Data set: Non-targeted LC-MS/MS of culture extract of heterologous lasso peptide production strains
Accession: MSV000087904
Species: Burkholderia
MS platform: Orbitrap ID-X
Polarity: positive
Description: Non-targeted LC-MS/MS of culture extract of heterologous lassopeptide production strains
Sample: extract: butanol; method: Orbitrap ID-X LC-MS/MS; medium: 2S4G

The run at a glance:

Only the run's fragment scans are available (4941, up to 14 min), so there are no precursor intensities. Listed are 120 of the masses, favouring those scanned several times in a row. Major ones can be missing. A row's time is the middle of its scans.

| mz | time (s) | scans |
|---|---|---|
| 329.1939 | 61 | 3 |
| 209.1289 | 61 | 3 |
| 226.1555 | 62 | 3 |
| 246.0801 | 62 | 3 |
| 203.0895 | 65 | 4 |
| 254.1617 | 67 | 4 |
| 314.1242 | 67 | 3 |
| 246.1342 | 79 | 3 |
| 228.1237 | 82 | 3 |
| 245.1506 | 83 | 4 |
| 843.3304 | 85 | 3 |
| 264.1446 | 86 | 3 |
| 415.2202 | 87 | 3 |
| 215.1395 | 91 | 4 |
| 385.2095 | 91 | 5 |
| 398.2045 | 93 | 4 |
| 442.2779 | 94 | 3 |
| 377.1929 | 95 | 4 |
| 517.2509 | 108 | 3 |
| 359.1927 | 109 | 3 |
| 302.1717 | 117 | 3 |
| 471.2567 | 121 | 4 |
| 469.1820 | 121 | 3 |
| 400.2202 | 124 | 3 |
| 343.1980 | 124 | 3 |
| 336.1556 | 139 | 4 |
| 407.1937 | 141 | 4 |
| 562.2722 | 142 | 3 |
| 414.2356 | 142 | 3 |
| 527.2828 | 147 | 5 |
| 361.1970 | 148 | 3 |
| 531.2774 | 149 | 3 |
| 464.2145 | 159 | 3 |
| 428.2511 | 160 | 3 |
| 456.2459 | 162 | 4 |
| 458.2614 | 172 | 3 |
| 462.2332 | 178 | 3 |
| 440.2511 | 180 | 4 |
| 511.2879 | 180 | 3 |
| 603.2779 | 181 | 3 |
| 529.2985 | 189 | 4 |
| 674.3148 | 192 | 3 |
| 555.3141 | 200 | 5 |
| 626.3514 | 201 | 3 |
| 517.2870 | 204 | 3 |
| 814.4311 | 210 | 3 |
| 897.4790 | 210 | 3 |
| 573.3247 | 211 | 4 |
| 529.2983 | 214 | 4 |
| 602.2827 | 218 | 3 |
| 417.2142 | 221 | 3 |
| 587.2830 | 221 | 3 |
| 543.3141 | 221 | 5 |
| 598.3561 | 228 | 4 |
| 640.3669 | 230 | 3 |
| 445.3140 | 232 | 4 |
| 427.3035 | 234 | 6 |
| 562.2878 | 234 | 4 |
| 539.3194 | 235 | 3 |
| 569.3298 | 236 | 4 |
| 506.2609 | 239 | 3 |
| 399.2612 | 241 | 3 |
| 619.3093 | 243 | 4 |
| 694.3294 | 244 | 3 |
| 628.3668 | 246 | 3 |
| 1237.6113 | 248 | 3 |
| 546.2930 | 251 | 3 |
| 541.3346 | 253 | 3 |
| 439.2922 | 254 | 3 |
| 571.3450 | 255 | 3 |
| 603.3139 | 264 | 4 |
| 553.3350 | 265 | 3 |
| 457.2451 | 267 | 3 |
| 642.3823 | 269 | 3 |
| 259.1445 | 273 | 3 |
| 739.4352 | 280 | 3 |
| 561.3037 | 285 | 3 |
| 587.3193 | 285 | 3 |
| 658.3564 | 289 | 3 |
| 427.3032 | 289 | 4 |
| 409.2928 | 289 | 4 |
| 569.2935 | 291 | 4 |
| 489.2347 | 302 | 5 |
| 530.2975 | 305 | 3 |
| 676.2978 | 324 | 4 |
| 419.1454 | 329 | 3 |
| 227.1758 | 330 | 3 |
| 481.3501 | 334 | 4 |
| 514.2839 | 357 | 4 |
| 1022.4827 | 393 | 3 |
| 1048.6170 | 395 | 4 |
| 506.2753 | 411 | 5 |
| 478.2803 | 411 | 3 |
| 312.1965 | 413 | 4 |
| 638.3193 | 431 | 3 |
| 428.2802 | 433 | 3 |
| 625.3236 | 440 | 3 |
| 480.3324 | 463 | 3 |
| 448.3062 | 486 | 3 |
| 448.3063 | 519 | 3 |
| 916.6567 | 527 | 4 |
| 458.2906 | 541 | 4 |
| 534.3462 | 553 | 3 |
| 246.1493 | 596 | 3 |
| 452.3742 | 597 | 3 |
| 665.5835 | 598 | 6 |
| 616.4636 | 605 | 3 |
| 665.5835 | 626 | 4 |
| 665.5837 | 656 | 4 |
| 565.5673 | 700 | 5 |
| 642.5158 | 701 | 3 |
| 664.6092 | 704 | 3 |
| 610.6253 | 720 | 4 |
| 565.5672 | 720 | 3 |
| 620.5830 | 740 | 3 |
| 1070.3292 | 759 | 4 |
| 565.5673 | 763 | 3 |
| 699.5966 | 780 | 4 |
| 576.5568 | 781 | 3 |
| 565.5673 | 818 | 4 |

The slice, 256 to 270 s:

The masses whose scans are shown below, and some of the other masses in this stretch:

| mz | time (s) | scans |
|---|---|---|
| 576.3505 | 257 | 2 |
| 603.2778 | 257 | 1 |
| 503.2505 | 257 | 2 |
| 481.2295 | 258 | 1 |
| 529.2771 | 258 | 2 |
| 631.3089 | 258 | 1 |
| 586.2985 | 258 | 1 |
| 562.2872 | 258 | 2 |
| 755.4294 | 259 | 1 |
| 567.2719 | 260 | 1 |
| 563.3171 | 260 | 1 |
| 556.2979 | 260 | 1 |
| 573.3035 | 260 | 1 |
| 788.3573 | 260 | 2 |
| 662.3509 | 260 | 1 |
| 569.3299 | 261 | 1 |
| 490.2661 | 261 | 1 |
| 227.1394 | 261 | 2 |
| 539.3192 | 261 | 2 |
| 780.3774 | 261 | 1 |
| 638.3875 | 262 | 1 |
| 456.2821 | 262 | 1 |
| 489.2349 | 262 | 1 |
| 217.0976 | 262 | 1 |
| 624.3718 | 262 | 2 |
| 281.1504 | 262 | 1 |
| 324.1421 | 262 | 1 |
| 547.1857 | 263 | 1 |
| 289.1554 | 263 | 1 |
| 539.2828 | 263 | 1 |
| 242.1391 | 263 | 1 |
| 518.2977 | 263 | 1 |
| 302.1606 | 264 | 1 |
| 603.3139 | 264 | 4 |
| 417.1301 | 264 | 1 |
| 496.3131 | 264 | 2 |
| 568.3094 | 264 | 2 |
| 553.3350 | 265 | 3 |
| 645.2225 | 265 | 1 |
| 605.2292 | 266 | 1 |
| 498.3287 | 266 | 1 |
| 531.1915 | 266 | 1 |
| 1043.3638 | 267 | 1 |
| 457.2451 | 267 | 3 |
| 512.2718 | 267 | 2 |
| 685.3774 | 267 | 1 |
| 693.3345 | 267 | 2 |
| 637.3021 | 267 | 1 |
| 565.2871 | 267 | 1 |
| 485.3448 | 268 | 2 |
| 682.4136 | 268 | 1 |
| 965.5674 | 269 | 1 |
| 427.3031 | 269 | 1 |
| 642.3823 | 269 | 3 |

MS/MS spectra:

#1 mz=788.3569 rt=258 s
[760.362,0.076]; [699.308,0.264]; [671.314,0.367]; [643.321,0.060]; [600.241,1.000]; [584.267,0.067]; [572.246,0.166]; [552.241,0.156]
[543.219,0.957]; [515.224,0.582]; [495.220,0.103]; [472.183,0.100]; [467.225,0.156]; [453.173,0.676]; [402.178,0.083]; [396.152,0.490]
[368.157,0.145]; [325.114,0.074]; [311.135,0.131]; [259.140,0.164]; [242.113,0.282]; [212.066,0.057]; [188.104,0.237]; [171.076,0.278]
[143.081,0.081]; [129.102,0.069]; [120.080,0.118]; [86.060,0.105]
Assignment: By mass alone: 171.076 C7H11N2O3+, 143.081 C6H11N2O2+, 120.080 C8H10N+, 86.060 C4H8NO+.

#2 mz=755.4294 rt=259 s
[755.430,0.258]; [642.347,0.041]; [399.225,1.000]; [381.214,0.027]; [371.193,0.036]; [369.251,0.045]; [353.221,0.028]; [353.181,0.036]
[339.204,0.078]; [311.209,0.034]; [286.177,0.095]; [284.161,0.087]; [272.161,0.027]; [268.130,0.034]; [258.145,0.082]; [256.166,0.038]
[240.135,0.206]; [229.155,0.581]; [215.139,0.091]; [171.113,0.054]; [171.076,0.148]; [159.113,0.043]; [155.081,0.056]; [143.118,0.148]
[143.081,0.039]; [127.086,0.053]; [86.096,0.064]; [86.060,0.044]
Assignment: By mass alone: 171.113 C8H15N2O2+, 171.076 C7H11N2O3+, 155.081 C7H11N2O2+, 143.118 C7H15N2O+, 127.086 C6H11N2O+, 86.096 C5H12N+.

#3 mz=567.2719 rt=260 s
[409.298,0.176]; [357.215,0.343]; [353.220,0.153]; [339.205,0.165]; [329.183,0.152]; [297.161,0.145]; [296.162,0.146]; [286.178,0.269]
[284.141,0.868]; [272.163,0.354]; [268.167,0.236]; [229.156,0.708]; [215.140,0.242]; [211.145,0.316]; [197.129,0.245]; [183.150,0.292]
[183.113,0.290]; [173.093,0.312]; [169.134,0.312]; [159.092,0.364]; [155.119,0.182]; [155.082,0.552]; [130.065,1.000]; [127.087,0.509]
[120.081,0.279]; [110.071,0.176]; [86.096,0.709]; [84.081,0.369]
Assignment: Best ion formula, uncertain: C32H35N6O4+. A better scan would help confirm this.
Peak assignments: 357.215 C19H27N5O2+•; 353.220 C20H27N5O+•; 339.205 C19H25N5O+•; 297.161 C18H21N2O2+; 284.141 C18H20O3+•; 272.163 C15H20N4O+•; 268.167 C13H22N3O3+; 229.156 C11H21N2O3+; 215.140 C10H19N2O3+; 211.145 C11H19N2O2+; 197.129 C10H17N2O2+; 183.150 C10H19N2O+; 183.113 C9H15N2O2+; 173.093 C7H13N2O3+; 169.134 C9H17N2O+; 159.092 C10H11N2+; 155.119 C8H15N2O+; 155.082 C7H11N2O2+; 130.065 C9H8N+; 127.087 C6H11N2O+; 120.081 C8H10N+; 110.071 C5H8N3+; 86.096 C5H12N+; 84.081 C5H10N+

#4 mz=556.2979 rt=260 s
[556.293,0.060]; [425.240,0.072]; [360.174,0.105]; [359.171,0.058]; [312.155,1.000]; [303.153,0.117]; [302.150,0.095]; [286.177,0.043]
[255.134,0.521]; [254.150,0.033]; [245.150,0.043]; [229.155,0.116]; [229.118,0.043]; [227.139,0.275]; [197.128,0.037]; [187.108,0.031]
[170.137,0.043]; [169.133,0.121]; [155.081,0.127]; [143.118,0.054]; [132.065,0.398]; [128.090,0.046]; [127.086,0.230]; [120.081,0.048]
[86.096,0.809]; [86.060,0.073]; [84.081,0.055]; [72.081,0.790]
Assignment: Ion C25H42N5O9+, likely [M+H]+ of C25H41N5O9; structure open.
Peak assignments: 556.293 precursor; 425.240 C20H33N4O6+ (loss of C5H9NO3); 360.174 C10H26N5O9+ (loss of C15H16); 359.171 C17H27O8+ (loss of C8H15N5O); 312.155 C14H22N3O5+; 303.153 C11H21N5O5+•; 302.150 C16H20N3O3+; 286.177 C13H24N3O4+; 255.134 C12H19N2O4+; 245.150 C11H21N2O4+; 229.155 C11H21N2O3+; 229.118 C10H17N2O4+; 227.139 C11H19N2O3+; 169.133 C9H17N2O+; 155.081 C7H11N2O2+; 143.118 C7H15N2O+; 132.065 C5H10NO3+; 127.086 C6H11N2O+; 120.081 C8H10N+; 86.096 C5H12N+; 86.060 C4H8NO+; 84.081 C5H10N+; 72.081 C4H10N+

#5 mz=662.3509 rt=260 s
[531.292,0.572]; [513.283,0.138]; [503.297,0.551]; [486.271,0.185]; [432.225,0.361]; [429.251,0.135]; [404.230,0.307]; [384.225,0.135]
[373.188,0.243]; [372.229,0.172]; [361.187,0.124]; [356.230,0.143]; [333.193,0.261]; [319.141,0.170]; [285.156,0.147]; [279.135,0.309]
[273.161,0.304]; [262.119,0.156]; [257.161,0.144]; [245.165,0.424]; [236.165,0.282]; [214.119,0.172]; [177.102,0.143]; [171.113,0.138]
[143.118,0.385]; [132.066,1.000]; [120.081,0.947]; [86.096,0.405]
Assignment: By mass alone: 171.113 C8H15N2O2+, 143.118 C7H15N2O+, 132.066 C5H10NO3+, 120.081 C8H10N+, 86.096 C5H12N+. Commonly read as 120.081 (phenylalanine immonium), 86.096 (leucine or isoleucine immonium), though other structures fit.

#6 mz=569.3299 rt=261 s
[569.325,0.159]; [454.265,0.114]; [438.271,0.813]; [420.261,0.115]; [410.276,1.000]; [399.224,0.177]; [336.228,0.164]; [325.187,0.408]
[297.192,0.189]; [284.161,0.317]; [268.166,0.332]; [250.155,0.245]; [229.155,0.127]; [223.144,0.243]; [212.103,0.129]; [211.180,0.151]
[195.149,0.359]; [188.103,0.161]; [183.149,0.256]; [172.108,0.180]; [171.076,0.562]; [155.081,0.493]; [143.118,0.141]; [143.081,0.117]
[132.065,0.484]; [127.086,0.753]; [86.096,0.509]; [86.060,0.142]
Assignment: Ion C26H45N6O8+, likely [M+H]+ of C26H44N6O8; structure open. Class: Polypeptides.
Peak assignments: 569.325 precursor; 454.265 C21H36N5O6+ (loss of C5H9NO2); 438.271 C21H36N5O5+ (loss of C5H9NO3); 399.224 C18H31N4O6+ (loss of C8H14N2O2); 336.228 C18H30N3O3+; 297.192 C14H25N4O3+; 284.161 C13H22N3O4+; 268.166 C13H22N3O3+; 250.155 C13H20N3O2+; 229.155 C11H21N2O3+; 223.144 C12H19N2O2+; 212.103 C9H14N3O3+; 211.180 C12H23N2O+; 195.149 C11H19N2O+; 188.103 C7H14N3O3+; 183.149 C10H19N2O+; 172.108 C7H14N3O2+; 171.076 C7H11N2O3+; 155.081 C7H11N2O2+; 143.118 C7H15N2O+; 143.081 C6H11N2O2+; 132.065 C5H10NO3+; 127.086 C6H11N2O+; 86.096 C5H12N+; 86.060 C4H8NO+

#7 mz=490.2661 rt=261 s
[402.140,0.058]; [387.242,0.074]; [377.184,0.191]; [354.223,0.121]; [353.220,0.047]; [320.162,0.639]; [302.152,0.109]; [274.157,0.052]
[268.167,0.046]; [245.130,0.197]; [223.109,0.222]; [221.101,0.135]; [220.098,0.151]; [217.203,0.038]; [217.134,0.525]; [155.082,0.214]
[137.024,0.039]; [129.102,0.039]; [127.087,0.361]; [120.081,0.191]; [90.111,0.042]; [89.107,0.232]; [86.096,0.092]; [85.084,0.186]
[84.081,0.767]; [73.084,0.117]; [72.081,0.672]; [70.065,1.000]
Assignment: Ion C24H36N5O6+, likely [M+H]+ of C24H35N5O6; structure open. Class: Polypeptides.
Peak assignments: 320.162 C18H24O5+•; 302.152 C18H22O4+•; 245.130 C14H17N2O2+; 223.109 C11H15N2O3+; 220.098 C12H14NO3+; 217.134 C13H17N2O+; 155.082 C7H11N2O2+; 127.087 C6H11N2O+; 120.081 C8H10N+; 89.107 C4H13N2+; 86.096 C5H12N+; 84.081 C5H10N+; 72.081 C4H10N+; 70.065 C4H8N+

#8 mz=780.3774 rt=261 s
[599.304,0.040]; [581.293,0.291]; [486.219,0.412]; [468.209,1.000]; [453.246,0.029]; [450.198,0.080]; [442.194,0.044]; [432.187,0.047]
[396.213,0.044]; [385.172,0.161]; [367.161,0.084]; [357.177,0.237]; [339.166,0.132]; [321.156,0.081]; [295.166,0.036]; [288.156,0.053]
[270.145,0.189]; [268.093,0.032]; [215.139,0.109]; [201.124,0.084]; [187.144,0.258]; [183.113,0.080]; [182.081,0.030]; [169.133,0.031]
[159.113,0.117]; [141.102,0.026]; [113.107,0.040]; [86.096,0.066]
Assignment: By mass alone: 159.113 C7H15N2O2+, 86.096 C5H12N+.

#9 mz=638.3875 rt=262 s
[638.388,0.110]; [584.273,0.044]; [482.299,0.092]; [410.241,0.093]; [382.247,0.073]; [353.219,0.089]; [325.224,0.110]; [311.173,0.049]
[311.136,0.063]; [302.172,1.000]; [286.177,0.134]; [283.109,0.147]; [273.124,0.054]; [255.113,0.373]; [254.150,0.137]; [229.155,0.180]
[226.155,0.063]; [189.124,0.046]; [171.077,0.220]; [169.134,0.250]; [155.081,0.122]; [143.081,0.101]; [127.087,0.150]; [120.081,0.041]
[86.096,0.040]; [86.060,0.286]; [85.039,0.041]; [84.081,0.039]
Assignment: Best ion formula, uncertain: C30H52N7O8+.
Peak assignments: 638.388 precursor; 482.299 C23H40N5O6+ (loss of C7H12N2O2); 353.219 C17H29N4O4+; 325.224 C16H29N4O3+; 311.136 C13H19N4O5+; 283.109 C16H15N2O3+; 273.124 C15H17N2O3+; 255.113 C15H15N2O2+; 254.150 C12H20N3O3+; 229.155 C11H21N2O3+; 226.155 C11H20N3O2+; 189.124 C8H17N2O3+; 171.077 C7H11N2O3+; 169.134 C9H17N2O+; 155.081 C7H11N2O2+; 143.081 C6H11N2O2+; 127.087 C6H11N2O+; 120.081 C8H10N+; 86.096 C5H12N+; 86.060 C4H8NO+; 85.039 C3H5N2O+

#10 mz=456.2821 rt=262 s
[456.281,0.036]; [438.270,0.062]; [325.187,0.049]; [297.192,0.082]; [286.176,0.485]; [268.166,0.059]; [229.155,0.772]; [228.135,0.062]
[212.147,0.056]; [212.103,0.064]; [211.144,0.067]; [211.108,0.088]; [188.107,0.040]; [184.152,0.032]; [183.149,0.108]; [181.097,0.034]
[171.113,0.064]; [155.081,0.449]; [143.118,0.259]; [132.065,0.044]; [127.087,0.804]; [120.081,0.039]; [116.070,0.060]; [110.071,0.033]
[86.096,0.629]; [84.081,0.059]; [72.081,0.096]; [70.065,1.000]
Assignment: [M+H]+ of C21H37N5O6; a weak lead is CCC(C)C(NC(=O)CNC(=O)C(CC(C)C)NC(=O)C1CCCN1C(=O)CN)C(=O)O or something close to it. Class: Polypeptides.
Peak assignments: 456.281 precursor; 438.270 C21H36N5O5+ (loss of H2O); 325.187 C15H25N4O4+ (loss of C6H13NO2); 297.192 C14H25N4O3+ (loss of C7H13NO3); 286.176 C13H24N3O4+ (loss of C8H14N2O2); 268.166 C13H22N3O3+ (loss of C8H16N2O3); 229.155 C11H21N2O3+; 228.135 C10H18N3O3+; 212.103 C9H14N3O3+; 211.144 C11H19N2O2+; 211.108 C10H15N2O3+; 183.149 C10H19N2O+; 171.113 C8H15N2O2+; 155.081 C7H11N2O2+; 143.118 C7H15N2O+; 132.065 C5H10NO3+; 127.087 C6H11N2O+; 116.070 C5H10NO2+; 86.096 C5H12N+; 84.081 C5H10N+; 72.081 C4H10N+; 70.065 C4H8N+

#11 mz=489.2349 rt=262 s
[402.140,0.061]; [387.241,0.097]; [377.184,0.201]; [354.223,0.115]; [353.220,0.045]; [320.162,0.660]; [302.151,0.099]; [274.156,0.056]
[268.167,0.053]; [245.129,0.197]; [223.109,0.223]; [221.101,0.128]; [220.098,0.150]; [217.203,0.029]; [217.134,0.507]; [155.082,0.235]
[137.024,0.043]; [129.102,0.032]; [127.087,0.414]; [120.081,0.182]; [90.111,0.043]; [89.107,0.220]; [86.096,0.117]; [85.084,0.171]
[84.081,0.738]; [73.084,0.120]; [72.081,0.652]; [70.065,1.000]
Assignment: [M+H]+ of C24H32N4O7; best candidate, uncertain: Cepaciachelin, NCCCCNC(=O)C(CCCCNC(=O)c1cccc(O)c1O)NC(=O)c1cccc(O)c1O. Class: Benzene and substituted derivatives. A better scan would help confirm this.
Possible structures for C24H32N4O7 [M+H]+ (probability): Cepaciachelin, NCCCCNC(=O)C(CCCCNC(=O)c1cccc(O)c1O)NC(=O)c1cccc(O)c1O (0.67); not listed (0.33)
Peak assignments: 377.184 C20H27NO6+•; 245.129 C14H17N2O2+; 223.109 C11H15N2O3+; 220.098 C12H14NO3+; 217.134 C13H17N2O+; 155.082 C7H11N2O2+; 137.024 C7H5O3+; 127.087 C6H11N2O+; 120.081 C8H10N+; 89.107 C4H13N2+; 86.096 C5H12N+; 84.081 C5H10N+; 72.081 C4H10N+; 70.065 C4H8N+

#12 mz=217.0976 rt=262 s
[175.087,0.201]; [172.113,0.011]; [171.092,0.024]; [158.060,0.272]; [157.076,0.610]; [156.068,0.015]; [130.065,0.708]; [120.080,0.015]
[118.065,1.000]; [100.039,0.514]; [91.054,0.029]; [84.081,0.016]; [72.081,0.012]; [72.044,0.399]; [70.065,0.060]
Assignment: Likely N-Acetyl-beta-oxotryptamine, CC(=O)NCC(=O)c1c[nH]c2ccccc12 (C12H12N2O2, [M+H]+). Class: Indoles and derivatives.
Possible structures for C12H12N2O2 [M+H]+ (probability): N-Acetyl-beta-oxotryptamine, CC(=O)NCC(=O)c1c[nH]c2ccccc12 (0.71); N-[(1S)-1-(1H-indol-3-yl)-2-oxoethyl]acetamide, CC(=O)NC(C=O)c1c[nH]c2ccccc12 (0.04); not listed (0.25)
Peak assignments: 175.087 C10H11N2O+ (loss of C2H2O); 158.060 C10H8NO+ (piece *CC(=O)c1c[nH]c2ccccc12); 157.076 C10H9N2+ (loss of C2H4O2); 130.065 C9H8N+ indolylmethyl (quinolinium); 118.065 C8H8N+ (piece *c1c[nH]c2ccccc12); 100.039 C4H6NO2+ (piece *C(=O)CNC(C)=O); 72.044 C3H6NO+ (loss of C9H7NO); 70.065 C4H8N+ (loss of C8H5NO2)

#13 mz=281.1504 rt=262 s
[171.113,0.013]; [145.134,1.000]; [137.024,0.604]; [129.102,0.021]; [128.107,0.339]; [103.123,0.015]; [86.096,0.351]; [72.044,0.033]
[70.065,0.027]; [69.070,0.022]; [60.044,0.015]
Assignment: Ion C14H21N2O4+, likely [M+H]+ of C14H20N2O4; structure open.
Possible structures for C14H20N2O4 [M+H]+ (probability): N-(5-acetamidopentyl)-2,3-dihydroxybenzamide, CC(=O)NCCCCCNC(=O)c1cccc(O)c1O (0.46); not listed (0.54)
Peak assignments: 145.134 C7H17N2O+ (loss of C7H4O3); 137.024 C7H5O3+ (loss of C7H16N2O); 128.107 C7H14NO+ (loss of C7H7NO3); 86.096 C5H12N+ (loss of C9H9NO4)

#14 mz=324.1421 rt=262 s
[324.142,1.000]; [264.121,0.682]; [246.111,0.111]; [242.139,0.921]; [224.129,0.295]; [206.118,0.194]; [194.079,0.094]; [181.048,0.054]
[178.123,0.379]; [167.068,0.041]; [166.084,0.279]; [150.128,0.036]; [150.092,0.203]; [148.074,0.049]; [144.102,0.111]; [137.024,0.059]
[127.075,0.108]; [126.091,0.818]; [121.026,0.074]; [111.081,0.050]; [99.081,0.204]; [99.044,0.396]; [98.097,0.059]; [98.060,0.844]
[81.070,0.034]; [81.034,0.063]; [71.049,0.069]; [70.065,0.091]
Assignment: Best ion formula, uncertain: C14H23NNaO6+.
Peak assignments: 324.142 precursor; 264.121 C12H19NNaO4+ (loss of C2H4O2); 246.111 C12H17NNaO3+ (loss of C2H6O3); 242.139 C12H20NO4+ (loss of C2H3NaO2); 224.129 C12H18NO3+ (loss of C2H5NaO3); 206.118 C12H16NO2+; 194.079 C8H13NNaO3+ (loss of C6H10O3); 181.048 C7H10NaO4+ (loss of C7H13NO2); 178.123 C11H16NO+ (loss of C3H7NaO5); 167.068 C7H12NaO3+ (loss of C7H11NO3); 166.084 C7H13NNaO2+ (loss of C7H10O4); 150.092 C9H12NO+ (loss of C5H11NaO5); 148.074 C7H11NNaO+ (loss of C7H12O5); 144.102 C7H14NO2+ (loss of C7H9NaO4); 137.024 C7H5O3+; 127.075 C7H11O2+ (loss of C7H12NNaO4); 126.091 C7H12NO+ (loss of C7H11NaO5); 121.026 C5H6NaO2+; 111.081 C7H11O+; 99.081 C6H11O+; 99.044 C5H7O2+; 98.097 C6H12N+; 98.060 C5H8NO+; 81.034 C5H5O+; 71.049 C4H7O+; 70.065 C4H8N+

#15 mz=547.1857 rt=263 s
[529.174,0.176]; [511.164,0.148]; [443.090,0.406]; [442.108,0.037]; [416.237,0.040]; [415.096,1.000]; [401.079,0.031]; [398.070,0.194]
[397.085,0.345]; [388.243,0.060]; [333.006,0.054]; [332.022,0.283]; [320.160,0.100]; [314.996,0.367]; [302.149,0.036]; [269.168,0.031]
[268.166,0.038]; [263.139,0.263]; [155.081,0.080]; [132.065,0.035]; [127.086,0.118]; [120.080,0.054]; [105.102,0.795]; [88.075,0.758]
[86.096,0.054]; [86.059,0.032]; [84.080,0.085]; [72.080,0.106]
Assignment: Mass differences fit H2O to 529.174, 2 H2O to 511.164. Tentative formulas, best first: C26H24FN8O5+, score 0.90. Top candidate: [M+H]+ of C26H23FN8O5. If C26H24FN8O5+: assigned ions: 529.174 C26H22FN8O4+, 511.164 C26H20FN8O3+, 443.090 C22H12FN6O4+, 415.096 C21H12FN6O3+, 397.085 C21H10FN6O2+, 263.139 C14H19N2O3+, 155.081 C7H11N2O2+, 127.086 C6H11N2O+, 120.080 C8H10N+, 105.102 C4H13N2O+, 88.075 C4H10NO+, 86.096 C5H12N+, 84.080 C5H10N+, 72.080 C4H10N+.

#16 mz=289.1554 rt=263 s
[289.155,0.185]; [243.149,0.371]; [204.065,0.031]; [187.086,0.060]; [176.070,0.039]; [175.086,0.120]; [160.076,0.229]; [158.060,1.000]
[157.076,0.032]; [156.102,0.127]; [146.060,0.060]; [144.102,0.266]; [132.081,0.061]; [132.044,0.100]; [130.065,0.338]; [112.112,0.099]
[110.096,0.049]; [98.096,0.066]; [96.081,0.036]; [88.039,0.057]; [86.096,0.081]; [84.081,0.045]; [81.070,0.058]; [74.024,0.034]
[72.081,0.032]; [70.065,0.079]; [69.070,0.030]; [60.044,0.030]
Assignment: Ion C16H21N2O3+, likely [M+H]+ of C16H20N2O3; structure open. Class: Carboxylic acids and derivatives.
Peak assignments: 289.155 precursor; 243.149 C15H19N2O+ (loss of CH2O2); 187.086 C11H11N2O+ (loss of C5H10O2); 175.086 C10H11N2O+ (loss of C6H10O2); 160.076 C10H10NO+ (loss of C6H11NO2); 158.060 C10H8NO+ (loss of C6H13NO2); 156.102 C8H14NO2+ (loss of C8H7NO); 146.060 C9H8NO+ (loss of C7H13NO2); 144.102 C7H14NO2+ (loss of C9H7NO); 132.081 C9H10N+ (loss of C7H11NO3); 132.044 C8H6NO+ (loss of C8H15NO2); 130.065 C9H8N+ (loss of C7H13NO3); 112.112 C7H14N+ (loss of C9H7NO3); 110.096 C7H12N+ (loss of C9H9NO3); 98.096 C6H12N+ (loss of C10H9NO3); 88.039 C3H6NO2+; 86.096 C5H12N+; 84.081 C5H10N+; 81.070 C6H9+; 70.065 C4H8N+

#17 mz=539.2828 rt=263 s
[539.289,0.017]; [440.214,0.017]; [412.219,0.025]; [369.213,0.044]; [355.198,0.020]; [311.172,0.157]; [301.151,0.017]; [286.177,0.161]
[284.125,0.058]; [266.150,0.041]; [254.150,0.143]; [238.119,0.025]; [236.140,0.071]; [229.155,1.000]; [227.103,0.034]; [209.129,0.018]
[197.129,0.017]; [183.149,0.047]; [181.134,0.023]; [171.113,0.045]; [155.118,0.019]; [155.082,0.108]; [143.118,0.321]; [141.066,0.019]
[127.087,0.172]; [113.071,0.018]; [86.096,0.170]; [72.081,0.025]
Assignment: By mass alone: 155.082 C7H11N2O2+, 143.118 C7H15N2O+, 127.087 C6H11N2O+, 86.096 C5H12N+. Commonly read as 86.096 (leucine or isoleucine immonium), though other structures fit. Tentative formulas, best first: C24H39N6O8+, score 0.33.

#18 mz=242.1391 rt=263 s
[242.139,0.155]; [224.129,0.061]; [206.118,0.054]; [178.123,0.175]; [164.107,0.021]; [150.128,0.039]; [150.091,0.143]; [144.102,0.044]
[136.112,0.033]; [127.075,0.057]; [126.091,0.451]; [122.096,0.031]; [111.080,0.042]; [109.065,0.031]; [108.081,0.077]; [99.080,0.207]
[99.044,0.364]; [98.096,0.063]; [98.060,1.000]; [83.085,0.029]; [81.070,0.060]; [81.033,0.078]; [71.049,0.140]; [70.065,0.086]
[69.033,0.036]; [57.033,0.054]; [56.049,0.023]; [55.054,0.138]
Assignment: The ion is C12H20NO4+.
Peak assignments: 242.139 precursor; 224.129 C12H18NO3+ (loss of H2O); 206.118 C12H16NO2+ (loss of 2 H2O); 178.123 C11H16NO+ (loss of CH2O2 + H2O); 150.091 C9H12NO+ (loss of C3H8O3); 144.102 C7H14NO2+ (loss of C5H6O2); 127.075 C7H11O2+ (loss of C5H9NO2); 126.091 C7H12NO+ (loss of C5H8O3); 111.080 C7H11O+ (loss of C5H9NO3); 108.081 C7H10N+ (loss of C5H10O4); 99.080 C6H11O+ (loss of C6H9NO3); 99.044 C5H7O2+ (loss of C7H13NO2); 98.096 C6H12N+ (loss of C6H8O4); 98.060 C5H8NO+ (loss of C7H12O3); 81.070 C6H9+ (loss of C6H11NO4); 81.033 C5H5O+ (loss of C7H15NO3); 71.049 C4H7O+ (loss of C8H13NO3); 70.065 C4H8N+ (loss of C8H12O4); 57.033 C3H5O+ (loss of C9H15NO3); 55.054 C4H7+ (loss of C8H13NO4)

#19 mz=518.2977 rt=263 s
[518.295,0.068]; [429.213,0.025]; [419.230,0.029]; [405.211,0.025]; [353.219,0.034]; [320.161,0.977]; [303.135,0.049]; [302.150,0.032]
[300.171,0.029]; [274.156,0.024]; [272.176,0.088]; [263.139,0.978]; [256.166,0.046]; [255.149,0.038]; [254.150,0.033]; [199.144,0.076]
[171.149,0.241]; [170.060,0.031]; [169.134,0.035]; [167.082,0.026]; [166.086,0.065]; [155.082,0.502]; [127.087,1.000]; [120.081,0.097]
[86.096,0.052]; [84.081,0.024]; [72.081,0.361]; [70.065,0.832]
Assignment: Ion C26H40N5O6+, likely [M+H]+ of C26H39N5O6; structure open. Class: Polypeptides.
Possible structures for C26H39N5O6 [M+H]+ (probability): CC(C)C(N)C(=O)NC(C(=O)NCC(=O)N1CCCC1C(=O)NC(Cc1ccccc1)C(=O)O)C(C)C (in silico) (0.18); not listed (0.82)
Peak assignments: 518.295 precursor; 320.161 C16H22N3O4+ (loss of C10H18N2O2); 303.135 C16H19N2O4+; 272.176 C16H22N3O+; 263.139 C14H19N2O3+; 256.166 C12H22N3O3+; 199.144 C10H19N2O2+; 171.149 C9H19N2O+; 166.086 C9H12NO2+; 155.082 C7H11N2O2+; 127.087 C6H11N2O+; 120.081 C8H10N+; 86.096 C5H12N+; 72.081 C4H10N+; 70.065 C4H8N+

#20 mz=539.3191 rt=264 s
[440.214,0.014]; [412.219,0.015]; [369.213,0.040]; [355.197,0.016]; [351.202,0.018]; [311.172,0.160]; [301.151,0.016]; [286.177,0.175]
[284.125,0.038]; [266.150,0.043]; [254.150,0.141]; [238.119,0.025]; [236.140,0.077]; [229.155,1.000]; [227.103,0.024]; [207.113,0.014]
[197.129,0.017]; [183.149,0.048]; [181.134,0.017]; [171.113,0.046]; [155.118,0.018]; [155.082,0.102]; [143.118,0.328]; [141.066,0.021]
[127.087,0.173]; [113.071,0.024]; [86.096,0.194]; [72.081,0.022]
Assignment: Ion C25H43N6O7+, likely [M+H]+ of C25H42N6O7; structure open.
Peak assignments: 369.213 C17H29N4O5+ (loss of C8H14N2O2); 311.172 C14H23N4O4+; 286.177 C13H24N3O4+; 266.150 C13H20N3O3+; 254.150 C12H20N3O3+; 236.140 C12H18N3O2+; 229.155 C11H21N2O3+; 183.149 C10H19N2O+; 171.113 C8H15N2O2+; 155.082 C7H11N2O2+; 143.118 C7H15N2O+; 127.087 C6H11N2O+; 86.096 C5H12N+

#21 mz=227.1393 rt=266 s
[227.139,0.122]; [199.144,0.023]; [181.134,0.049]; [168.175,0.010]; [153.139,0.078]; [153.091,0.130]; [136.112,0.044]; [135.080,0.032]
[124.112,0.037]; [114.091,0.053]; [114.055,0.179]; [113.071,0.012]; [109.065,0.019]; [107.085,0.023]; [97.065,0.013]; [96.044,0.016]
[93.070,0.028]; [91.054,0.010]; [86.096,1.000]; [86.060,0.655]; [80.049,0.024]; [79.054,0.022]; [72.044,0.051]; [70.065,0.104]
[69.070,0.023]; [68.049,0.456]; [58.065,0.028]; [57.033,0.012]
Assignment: Formula C11H18N2O3, ion [M+H]+. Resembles cyclo(L-Leu-L-4-Hyp) (OC1CC2C(=O)NC(CC(C)C)C(=O)N2C1) but not peak for peak; possibly an isomer. Compound class: Organic acids and derivatives / Carboxylic acids and derivatives.
Peak assignments: 227.139 precursor; 199.144 C10H19N2O2+ (loss of CO); 181.134 C10H17N2O+ (loss of CH2O2); 153.139 C9H17N2+ (loss of C2H2O3); 136.112 C9H14N+ (loss of C2H5NO3); 124.112 C8H14N+ (loss of C3H5NO3); 114.091 C6H12NO+ (loss of C5H7NO2); 114.055 C5H8NO2+ (loss of C6H11NO); 107.085 C8H11+ (loss of C3H8N2O3); 96.044 C5H6NO+ (loss of C6H13NO2); 93.070 C7H9+ (loss of C4H10N2O3); 86.096 C5H12N+ (loss of C6H7NO3); 86.060 C4H8NO+ (loss of C7H11NO2); 80.049 C5H6N+ (loss of C6H13NO3); 72.044 C3H6NO+ (loss of C8H13NO2); 70.065 C4H8N+ (loss of C7H11NO3); 69.070 C5H9+ (loss of C6H10N2O3); 68.049 C4H6N+ (loss of C7H13NO3); 58.065 C3H8N+ (loss of C8H11NO3)

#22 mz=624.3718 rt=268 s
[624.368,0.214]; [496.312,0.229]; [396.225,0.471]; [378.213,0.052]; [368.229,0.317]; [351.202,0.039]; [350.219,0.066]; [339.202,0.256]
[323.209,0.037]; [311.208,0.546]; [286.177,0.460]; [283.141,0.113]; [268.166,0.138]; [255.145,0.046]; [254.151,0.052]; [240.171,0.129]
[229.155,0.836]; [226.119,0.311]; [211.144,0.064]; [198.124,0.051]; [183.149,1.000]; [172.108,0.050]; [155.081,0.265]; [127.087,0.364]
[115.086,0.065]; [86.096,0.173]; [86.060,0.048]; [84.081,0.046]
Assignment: Ion C29H50N7O8+, likely [M+H]+ of C29H49N7O8; structure open. Class: Polypeptides.
Peak assignments: 624.368 precursor; 496.312 C24H42N5O6+ (loss of C5H8N2O2); 396.225 C18H30N5O5+; 350.219 C17H28N5O3+; 311.208 C15H27N4O3+; 286.177 C13H24N3O4+; 283.141 C12H19N4O4+; 268.166 C13H22N3O3+; 254.151 C12H20N3O3+; 240.171 C12H22N3O2+; 229.155 C11H21N2O3+; 226.119 C10H16N3O3+; 211.144 C11H19N2O2+; 198.124 C9H16N3O2+; 183.149 C10H19N2O+; 172.108 C7H14N3O2+; 155.081 C7H11N2O2+; 127.087 C6H11N2O+; 115.086 C5H11N2O+; 86.096 C5H12N+; 86.060 C4H8NO+; 84.081 C5H10N+

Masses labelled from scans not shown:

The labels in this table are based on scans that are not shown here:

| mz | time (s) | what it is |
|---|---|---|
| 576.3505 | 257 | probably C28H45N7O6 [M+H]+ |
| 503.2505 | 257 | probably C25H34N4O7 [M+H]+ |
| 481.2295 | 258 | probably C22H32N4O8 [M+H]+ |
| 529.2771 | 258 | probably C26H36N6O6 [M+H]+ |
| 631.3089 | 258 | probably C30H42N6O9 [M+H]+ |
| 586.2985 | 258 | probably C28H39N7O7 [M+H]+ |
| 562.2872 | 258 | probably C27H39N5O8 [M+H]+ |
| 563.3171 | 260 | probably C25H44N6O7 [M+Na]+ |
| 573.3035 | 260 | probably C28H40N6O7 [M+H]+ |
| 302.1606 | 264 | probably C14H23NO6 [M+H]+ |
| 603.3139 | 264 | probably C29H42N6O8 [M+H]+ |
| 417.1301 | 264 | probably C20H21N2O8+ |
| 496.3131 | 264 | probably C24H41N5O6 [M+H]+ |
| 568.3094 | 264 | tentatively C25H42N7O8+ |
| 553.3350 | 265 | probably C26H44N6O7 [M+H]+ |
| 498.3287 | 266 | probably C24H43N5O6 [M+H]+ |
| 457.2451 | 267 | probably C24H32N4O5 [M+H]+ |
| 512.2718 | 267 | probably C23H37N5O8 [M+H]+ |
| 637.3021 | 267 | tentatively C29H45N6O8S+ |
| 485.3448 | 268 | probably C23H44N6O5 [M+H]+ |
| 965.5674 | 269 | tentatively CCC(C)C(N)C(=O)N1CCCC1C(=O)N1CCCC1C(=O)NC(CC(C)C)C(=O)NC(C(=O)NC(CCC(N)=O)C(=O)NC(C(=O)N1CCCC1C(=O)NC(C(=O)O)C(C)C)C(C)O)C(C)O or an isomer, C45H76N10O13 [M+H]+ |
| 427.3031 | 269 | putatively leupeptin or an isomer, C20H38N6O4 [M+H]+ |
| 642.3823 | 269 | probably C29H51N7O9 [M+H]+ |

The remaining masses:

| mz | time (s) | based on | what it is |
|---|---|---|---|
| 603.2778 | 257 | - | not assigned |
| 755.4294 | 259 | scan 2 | not assigned |
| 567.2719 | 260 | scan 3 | tentatively C32H35N6O4+ |
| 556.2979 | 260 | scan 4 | probably C25H41N5O9 [M+H]+ |
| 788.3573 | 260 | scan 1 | not assigned |
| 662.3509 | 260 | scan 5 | not assigned |
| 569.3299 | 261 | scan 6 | probably C26H44N6O8 [M+H]+ |
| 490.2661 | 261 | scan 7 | probably C24H35N5O6 [M+H]+ |
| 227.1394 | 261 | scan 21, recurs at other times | tentatively cyclo(L-Leu-L-4-Hyp) or an isomer, C11H18N2O3 [M+H]+ (perhaps background, or a peak's tail) |
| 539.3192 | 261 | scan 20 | probably C25H42N6O7 [M+H]+ |
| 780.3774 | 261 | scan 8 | not assigned |
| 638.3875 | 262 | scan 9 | tentatively C30H52N7O8+ |
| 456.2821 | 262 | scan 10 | tentatively CCC(C)C(NC(=O)CNC(=O)C(CC(C)C)NC(=O)C1CCCN1C(=O)CN)C(=O)O or an isomer, C21H37N5O6 [M+H]+ |
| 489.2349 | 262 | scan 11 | tentatively Cepaciachelin, C24H32N4O7 [M+H]+ |
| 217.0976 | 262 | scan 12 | likely N-Acetyl-beta-oxotryptamine, C12H12N2O2 [M+H]+ |
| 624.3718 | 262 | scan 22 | probably C29H49N7O8 [M+H]+ |
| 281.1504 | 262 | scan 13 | probably C14H20N2O4 [M+H]+ |
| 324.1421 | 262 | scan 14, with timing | probably [M+Na]+ of the molecule that gives 302.1606 (C14H23NO6) |
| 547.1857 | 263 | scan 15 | not assigned |
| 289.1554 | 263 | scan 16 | probably C16H20N2O3 [M+H]+ |
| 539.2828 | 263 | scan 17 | not assigned |
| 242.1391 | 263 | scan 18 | C12H20NO4+ |
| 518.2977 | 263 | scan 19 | probably C26H39N5O6 [M+H]+ |
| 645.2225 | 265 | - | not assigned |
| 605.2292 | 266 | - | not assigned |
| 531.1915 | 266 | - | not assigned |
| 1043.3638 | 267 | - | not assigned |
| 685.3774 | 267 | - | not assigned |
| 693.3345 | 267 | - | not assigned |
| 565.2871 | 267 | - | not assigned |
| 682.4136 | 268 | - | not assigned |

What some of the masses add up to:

- At 264 s, 2 masses probably come from one molecule, C14H23NO6: 302.1606 [M+H]+ and 324.1421 [M+Na]+.